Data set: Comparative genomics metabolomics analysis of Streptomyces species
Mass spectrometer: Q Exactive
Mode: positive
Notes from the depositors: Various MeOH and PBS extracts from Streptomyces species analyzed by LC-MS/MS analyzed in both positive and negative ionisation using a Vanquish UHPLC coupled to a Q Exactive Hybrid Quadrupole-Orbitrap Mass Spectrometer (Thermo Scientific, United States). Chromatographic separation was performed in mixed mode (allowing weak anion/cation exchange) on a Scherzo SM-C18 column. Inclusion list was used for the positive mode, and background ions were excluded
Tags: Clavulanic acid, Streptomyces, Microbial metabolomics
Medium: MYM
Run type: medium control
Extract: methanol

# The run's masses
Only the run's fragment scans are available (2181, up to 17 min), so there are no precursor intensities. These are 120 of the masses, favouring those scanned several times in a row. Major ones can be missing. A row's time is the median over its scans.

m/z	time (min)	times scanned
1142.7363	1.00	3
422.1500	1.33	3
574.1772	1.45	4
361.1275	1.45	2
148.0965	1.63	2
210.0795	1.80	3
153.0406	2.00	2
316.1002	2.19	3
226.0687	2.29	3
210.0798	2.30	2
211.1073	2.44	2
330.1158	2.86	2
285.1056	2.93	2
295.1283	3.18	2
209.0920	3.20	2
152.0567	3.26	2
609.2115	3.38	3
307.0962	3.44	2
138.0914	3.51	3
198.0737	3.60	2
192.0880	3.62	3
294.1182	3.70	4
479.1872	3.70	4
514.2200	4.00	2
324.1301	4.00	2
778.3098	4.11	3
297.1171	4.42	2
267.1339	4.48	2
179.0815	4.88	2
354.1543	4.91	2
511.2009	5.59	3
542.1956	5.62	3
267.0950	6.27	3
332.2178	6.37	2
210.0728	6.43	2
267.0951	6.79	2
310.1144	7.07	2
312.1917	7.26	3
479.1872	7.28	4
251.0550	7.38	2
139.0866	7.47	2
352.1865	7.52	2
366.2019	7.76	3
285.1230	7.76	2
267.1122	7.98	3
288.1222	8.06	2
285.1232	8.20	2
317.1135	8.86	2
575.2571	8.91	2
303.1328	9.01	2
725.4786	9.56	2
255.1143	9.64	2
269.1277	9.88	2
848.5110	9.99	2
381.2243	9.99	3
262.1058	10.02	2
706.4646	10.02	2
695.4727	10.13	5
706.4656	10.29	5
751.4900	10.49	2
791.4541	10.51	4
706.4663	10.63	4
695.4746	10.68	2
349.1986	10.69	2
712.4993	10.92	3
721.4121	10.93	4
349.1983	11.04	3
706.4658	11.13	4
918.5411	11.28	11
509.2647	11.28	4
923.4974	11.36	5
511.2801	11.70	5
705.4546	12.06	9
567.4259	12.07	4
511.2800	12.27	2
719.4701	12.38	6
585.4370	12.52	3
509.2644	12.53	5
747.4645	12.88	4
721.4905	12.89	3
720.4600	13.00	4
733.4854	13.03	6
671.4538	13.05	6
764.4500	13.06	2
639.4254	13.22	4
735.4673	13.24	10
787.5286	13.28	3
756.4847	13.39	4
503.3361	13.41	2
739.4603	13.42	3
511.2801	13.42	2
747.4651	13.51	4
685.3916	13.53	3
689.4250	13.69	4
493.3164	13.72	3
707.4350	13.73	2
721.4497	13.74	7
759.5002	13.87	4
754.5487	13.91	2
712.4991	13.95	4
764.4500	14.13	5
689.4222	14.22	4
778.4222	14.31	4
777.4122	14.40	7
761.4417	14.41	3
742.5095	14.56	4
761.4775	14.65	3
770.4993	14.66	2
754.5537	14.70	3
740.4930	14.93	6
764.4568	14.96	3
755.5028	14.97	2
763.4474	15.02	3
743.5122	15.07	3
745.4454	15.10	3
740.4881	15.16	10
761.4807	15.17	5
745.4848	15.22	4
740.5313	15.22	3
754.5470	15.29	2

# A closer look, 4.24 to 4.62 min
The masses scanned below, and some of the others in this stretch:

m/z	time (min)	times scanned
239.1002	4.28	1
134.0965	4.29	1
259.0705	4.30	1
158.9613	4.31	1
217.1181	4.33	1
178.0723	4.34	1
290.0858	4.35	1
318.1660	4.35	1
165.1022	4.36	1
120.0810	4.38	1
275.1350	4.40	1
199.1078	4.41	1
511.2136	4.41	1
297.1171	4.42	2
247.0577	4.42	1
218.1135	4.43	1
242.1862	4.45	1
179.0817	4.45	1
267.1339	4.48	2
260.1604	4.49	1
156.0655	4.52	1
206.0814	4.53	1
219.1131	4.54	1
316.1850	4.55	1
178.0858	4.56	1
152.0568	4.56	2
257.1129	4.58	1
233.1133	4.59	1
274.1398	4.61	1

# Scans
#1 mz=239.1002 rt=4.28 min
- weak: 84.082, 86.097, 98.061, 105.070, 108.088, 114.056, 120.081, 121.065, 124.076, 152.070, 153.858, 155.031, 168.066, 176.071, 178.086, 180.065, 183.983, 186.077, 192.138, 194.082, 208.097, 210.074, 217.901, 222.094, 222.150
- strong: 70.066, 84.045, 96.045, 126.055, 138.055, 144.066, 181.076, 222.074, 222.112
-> Likely formula C9H16N2O4 ([M+Na]+, ion C9H16N2NaO4+). Another ion of the same compound would help confirm this. Confidence 0.91.
Peaks:
- m/z 222.074 C9H13NNaO4+
- m/z 210.074 C8H13NNaO4+
- m/z 186.077 C8H12NO4+
- m/z 180.065 C9H10NO3+
- m/z 168.066 C8H10NO3+
- m/z 155.031 C5H8NaO4+
- m/z 152.070 C8H10NO2+
- m/z 144.066 C6H10NO3+
- m/z 138.055 C7H8NO2+
- m/z 126.055 C6H8NO2+
- m/z 124.076 C7H10NO+
- m/z 121.065 C8H9O+
- m/z 120.081 C8H10N+
- m/z 114.056 C5H8NO2+
- m/z 105.070 C8H9+
- m/z 98.061 C5H8NO+
- m/z 96.045 C5H6NO+
- m/z 86.097 C5H12N+
- m/z 84.082 C5H10N+
- m/z 84.045 C4H6NO+
- m/z 70.066 C4H8N+

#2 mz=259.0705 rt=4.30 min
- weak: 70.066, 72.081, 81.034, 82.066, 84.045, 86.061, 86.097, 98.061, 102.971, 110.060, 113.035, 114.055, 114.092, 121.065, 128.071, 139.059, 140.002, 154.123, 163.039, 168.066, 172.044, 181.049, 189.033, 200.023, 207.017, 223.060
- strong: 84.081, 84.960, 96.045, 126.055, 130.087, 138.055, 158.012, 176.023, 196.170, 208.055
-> Fragments with one fitting formula: 168.066 C8H10NO3+, 138.055 C7H8NO2+, 128.071 C6H10NO2+, 126.055 C6H8NO2+, 121.065 C8H9O+, 113.035 C4H5N2O2+, 110.060 C6H8NO+, 98.061 C5H8NO+, 96.045 C5H6NO+, 86.061 C4H8NO+, 84.081 C5H10N+, 84.045 C4H6NO+, 82.066 C5H8N+, 81.034 C5H5O+, 72.081 C4H10N+. Commonly read as 84.081 (lysine or pipecolate immonium), though other structures fit.

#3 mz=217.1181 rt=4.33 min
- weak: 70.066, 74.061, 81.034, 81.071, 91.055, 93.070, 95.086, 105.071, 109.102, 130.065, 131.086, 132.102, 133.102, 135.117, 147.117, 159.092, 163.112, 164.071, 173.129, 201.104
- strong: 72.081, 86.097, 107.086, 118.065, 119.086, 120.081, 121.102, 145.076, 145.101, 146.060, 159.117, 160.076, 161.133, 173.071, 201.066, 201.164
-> Tentative composition C9H17N2O4+. Much of the strong signal is not assigned to this ion.

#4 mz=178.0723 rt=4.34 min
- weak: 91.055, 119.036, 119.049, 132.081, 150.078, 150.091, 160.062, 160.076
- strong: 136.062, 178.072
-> Likely formula C7H7N5O ([M+H]+, ion C7H8N5O+). Confidence 0.97.
Peaks:
- m/z 178.072 precursor
- m/z 160.062 C7H6N5+
- m/z 136.062 C5H6N5+

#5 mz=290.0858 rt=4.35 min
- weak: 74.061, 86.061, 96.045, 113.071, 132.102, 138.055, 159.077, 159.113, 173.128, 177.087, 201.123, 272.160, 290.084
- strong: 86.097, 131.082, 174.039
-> Likely formula C10H13N5O4 ([M+Na]+, ion C10H13N5NaO4+). Confidence 0.99.
Peaks:
- m/z 290.084 precursor
- m/z 174.039 C5H5N5NaO+
- m/z 159.077 C6H11N2O3+
- m/z 131.082 C5H11N2O2+
- m/z 113.071 C5H9N2O+
- m/z 86.061 C4H8NO+
- m/z 74.061 C3H8NO+
Ranked candidates for C10H13N5O4 [M+Na]+:
- 2'-Deoxyguanosine, N=c1nc(O)c2ncn(C3CC(O)C(CO)O3)c2[nH]1, p=17%
- Nc1nc(=O)c2ncn(C3OC(CO)CC3O)c2[nH]1, p=5%
- not listed, p=78%

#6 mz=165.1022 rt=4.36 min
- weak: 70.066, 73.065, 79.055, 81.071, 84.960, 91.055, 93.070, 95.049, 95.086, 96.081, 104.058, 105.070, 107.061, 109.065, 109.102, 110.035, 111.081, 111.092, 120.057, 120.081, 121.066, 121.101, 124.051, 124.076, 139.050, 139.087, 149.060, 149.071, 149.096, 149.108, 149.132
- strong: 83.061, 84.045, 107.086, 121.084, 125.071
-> Ion formula C9H13N2O+; adduct and structure open. Confidence 0.98.
Peaks:
- m/z 149.071 C8H9N2O+
- m/z 139.087 C7H11N2O+
- m/z 125.071 C6H9N2O+
- m/z 124.076 C7H10NO+
- m/z 121.066 C8H9O+
- m/z 120.081 C8H10N+
- m/z 109.102 C8H13+
- m/z 107.086 C8H11+
- m/z 93.070 C7H9+
- m/z 91.055 C7H7+
- m/z 84.045 C4H6NO+
- m/z 83.061 C4H7N2+
- m/z 81.071 C6H9+
- m/z 79.055 C6H7+
- m/z 73.065 C4H9O+
- m/z 70.066 C4H8N+

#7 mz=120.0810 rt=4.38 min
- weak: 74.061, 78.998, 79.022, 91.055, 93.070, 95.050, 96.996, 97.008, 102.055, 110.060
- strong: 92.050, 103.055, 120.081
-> Ion formula C8H10N+; adduct and structure open. Possibly formed in the source. Confidence 1.00.
Peaks:
- m/z 120.081 precursor
- m/z 103.055 C8H7+
- m/z 93.070 C7H9+
- m/z 92.050 C6H6N+
- m/z 91.055 C7H7+

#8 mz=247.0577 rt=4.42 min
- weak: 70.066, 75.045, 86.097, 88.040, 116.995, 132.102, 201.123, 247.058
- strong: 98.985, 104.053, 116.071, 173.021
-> Likely formula C6H15O8P ([M+H]+, ion C6H16O8P+). Confidence 0.97.
Peaks:
- m/z 247.058 precursor
- m/z 173.021 C3H10O6P+
- m/z 98.985 H4O4P+
Ranked candidates for C6H15O8P [M+H]+:
- glycero-3-phospho-(1'-glycerol), O=P(O)(OCC(O)CO)OCC(O)CO, p=50%
- bis(1,3-dihydroxypropan-2-yl) hydrogen phosphate, O=P(O)(OC(CO)CO)OC(CO)CO, p=11%
- O=P(O)(OCC(O)CO)OC(CO)CO, p=3%
- not listed, p=36%

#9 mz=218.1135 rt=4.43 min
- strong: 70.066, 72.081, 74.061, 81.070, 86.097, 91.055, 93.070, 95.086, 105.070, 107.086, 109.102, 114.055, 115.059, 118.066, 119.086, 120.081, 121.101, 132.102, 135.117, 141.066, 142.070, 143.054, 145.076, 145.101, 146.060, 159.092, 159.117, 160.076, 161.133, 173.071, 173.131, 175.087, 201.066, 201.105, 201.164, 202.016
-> Ion formula C8H16N3O4+; adduct and structure open. A better scan would help confirm this. Much of the strong signal is not assigned to this ion.

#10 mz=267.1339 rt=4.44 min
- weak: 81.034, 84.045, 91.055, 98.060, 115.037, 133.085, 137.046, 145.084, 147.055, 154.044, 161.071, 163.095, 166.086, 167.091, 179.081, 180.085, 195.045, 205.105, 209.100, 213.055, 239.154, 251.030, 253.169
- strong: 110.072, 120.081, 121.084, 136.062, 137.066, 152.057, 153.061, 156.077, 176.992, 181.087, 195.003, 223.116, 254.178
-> Tentative composition C13H19N2O4+. A better scan would help confirm this. Much of the strong signal is not assigned to this ion.

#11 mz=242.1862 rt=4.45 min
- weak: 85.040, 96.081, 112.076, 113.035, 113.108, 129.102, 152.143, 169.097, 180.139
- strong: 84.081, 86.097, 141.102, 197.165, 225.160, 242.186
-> Likely formula C12H23N3O2 ([M+H]+, ion C12H24N3O2+). Confidence 0.74.
Peaks:
- m/z 242.186 precursor
- m/z 225.160 C12H21N2O2+
- m/z 197.165 C11H21N2O+
- m/z 169.097 C8H13N2O2+
- m/z 152.143 C10H18N+
- m/z 141.102 C7H13N2O+
- m/z 129.102 C6H13N2O+
- m/z 113.108 C6H13N2+
- m/z 113.035 C4H5N2O2+
- m/z 112.076 C6H10NO+
- m/z 86.097 C5H12N+
- m/z 85.040 C3H5N2O+
- m/z 84.081 C5H10N+
Ranked candidates for C12H23N3O2 [M+H]+:
- 3-(4-aminobutyl)-6-(2-methylpropyl)piperazine-2,5-dione, CC(C)CC1NC(=O)C(CCCCN)NC1=O, p=40%
- 3-(4-aminobutyl)-6-[(2S)-butan-2-yl]piperazine-2,5-dione, CCC(C)C1NC(=O)C(CCCCN)NC1=O (in silico), p=10%
- not listed, p=50%

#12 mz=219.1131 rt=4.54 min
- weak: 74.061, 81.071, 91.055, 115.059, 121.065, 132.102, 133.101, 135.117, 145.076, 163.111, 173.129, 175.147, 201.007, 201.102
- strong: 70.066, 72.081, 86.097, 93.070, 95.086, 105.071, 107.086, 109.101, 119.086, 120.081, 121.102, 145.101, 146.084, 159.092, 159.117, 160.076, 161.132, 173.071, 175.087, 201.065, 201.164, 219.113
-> Mass differences fit H2O to 201.102, C2H6O to 173.071, C2H4O2 to 159.092. Fragments with one fitting formula: 173.071 C10H9N2O+, 159.092 C10H11N2+, 145.101 C11H13+, 145.076 C9H9N2+, 135.117 C10H15+, 133.101 C10H13+, 121.102 C9H13+, 121.065 C8H9O+, 120.081 C8H10N+, 119.086 C9H11+, 109.101 C8H13+, 107.086 C8H11+, 95.086 C7H11+, 93.070 C7H9+, 91.055 C7H7+, 86.097 C5H12N+, 81.071 C6H9+, 74.061 C3H8NO+. Commonly read as 159.092 (tryptophan immonium), 120.081 (phenylalanine immonium), 91.055 (benzyl or tropylium), though other structures fit.

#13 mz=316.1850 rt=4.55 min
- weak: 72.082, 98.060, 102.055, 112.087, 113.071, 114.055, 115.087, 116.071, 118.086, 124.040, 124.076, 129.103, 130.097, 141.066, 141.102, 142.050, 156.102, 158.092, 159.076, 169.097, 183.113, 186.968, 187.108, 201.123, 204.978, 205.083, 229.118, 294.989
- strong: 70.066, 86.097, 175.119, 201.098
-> Fragments with one fitting formula: 130.097 C5H12N3O+, 116.071 C5H10NO2+, 114.055 C5H8NO2+, 112.087 C5H10N3+, 86.097 C5H12N+. Commonly read as 86.097 (leucine or isoleucine immonium), though other structures fit.

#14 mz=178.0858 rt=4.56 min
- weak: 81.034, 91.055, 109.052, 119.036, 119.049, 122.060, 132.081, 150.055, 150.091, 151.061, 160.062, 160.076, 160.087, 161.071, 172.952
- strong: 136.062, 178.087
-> Tentative composition C10H12NO2+.

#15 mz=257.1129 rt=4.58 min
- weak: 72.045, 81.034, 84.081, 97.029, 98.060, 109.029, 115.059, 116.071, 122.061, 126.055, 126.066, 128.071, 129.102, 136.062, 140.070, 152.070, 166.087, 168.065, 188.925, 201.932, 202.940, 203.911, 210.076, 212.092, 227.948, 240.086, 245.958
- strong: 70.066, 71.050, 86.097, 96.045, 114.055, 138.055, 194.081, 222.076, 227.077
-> Ion formula C11H17N2O5+; adduct and structure open. Confidence 0.99.
Peaks:
- m/z 240.086 C11H14NO5+
- m/z 222.076 C11H12NO4+
- m/z 212.092 C10H14NO4+
- m/z 210.076 C10H12NO4+
- m/z 194.081 C10H12NO3+
- m/z 168.065 C8H10NO3+
- m/z 166.087 C9H12NO2+
- m/z 152.070 C8H10NO2+
- m/z 140.070 C7H10NO2+
- m/z 138.055 C7H8NO2+
- m/z 128.071 C6H10NO2+
- m/z 126.055 C6H8NO2+
- m/z 122.061 C7H8NO+
- m/z 116.071 C5H10NO2+
- m/z 114.055 C5H8NO2+
- m/z 109.029 C6H5O2+
- m/z 98.060 C5H8NO+
- m/z 97.029 C5H5O2+
- m/z 96.045 C5H6NO+
- m/z 86.097 C5H12N+
- m/z 84.081 C5H10N+
- m/z 81.034 C5H5O+
- m/z 72.045 C3H6NO+
- m/z 71.050 C4H7O+
- m/z 70.066 C4H8N+

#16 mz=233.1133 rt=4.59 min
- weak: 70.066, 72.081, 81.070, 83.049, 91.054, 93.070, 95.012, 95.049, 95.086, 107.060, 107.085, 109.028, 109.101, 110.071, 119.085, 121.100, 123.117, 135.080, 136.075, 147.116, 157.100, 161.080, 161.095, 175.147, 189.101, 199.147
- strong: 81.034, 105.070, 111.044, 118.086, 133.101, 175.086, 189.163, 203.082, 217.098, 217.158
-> Ion formula C9H17N2O5+; adduct and structure open. A better scan would help confirm this. Much of the strong signal is not assigned to this ion.

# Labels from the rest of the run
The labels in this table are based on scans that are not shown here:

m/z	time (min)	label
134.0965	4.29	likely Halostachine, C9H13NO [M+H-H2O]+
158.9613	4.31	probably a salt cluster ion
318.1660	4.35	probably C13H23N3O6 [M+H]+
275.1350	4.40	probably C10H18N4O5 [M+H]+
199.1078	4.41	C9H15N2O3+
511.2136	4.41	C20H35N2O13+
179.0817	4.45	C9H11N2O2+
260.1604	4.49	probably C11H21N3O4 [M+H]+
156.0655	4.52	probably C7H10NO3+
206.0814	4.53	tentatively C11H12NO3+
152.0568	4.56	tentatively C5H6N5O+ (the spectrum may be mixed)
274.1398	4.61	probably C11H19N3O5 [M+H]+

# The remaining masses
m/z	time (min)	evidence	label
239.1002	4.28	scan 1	probably C9H16N2O4 [M+Na]+
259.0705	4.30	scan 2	unassigned
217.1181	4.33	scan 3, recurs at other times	tentatively C9H17N2O4+ (the spectrum may be mixed) (perhaps background, or a peak's tail)
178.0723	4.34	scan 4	probably C7H7N5O [M+H]+
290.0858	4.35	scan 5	probably C10H13N5O4 [M+Na]+
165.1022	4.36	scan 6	C9H13N2O+
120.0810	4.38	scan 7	C8H10N+
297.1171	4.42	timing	probably [M+Na]+ of the molecule that gives 275.1350 (C10H18N4O5)
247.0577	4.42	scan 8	probably C6H15O8P [M+H]+
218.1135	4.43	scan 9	probably C8H16N3O4+ (the spectrum may be mixed)
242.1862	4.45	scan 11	probably C12H23N3O2 [M+H]+
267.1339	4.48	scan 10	tentatively C13H19N2O4+ (the spectrum may be mixed)
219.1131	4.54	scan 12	unassigned
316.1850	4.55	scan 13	unassigned
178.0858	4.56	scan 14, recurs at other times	tentatively C10H12NO2+ (perhaps background, or a peak's tail)
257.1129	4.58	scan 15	C11H17N2O5+
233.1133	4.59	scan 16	probably C9H17N2O5+ (the spectrum may be mixed)

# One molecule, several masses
- At 4.40 min, 2 masses probably come from one molecule, C10H18N4O5: 275.1350 [M+H]+ and 297.1171 [M+Na]+.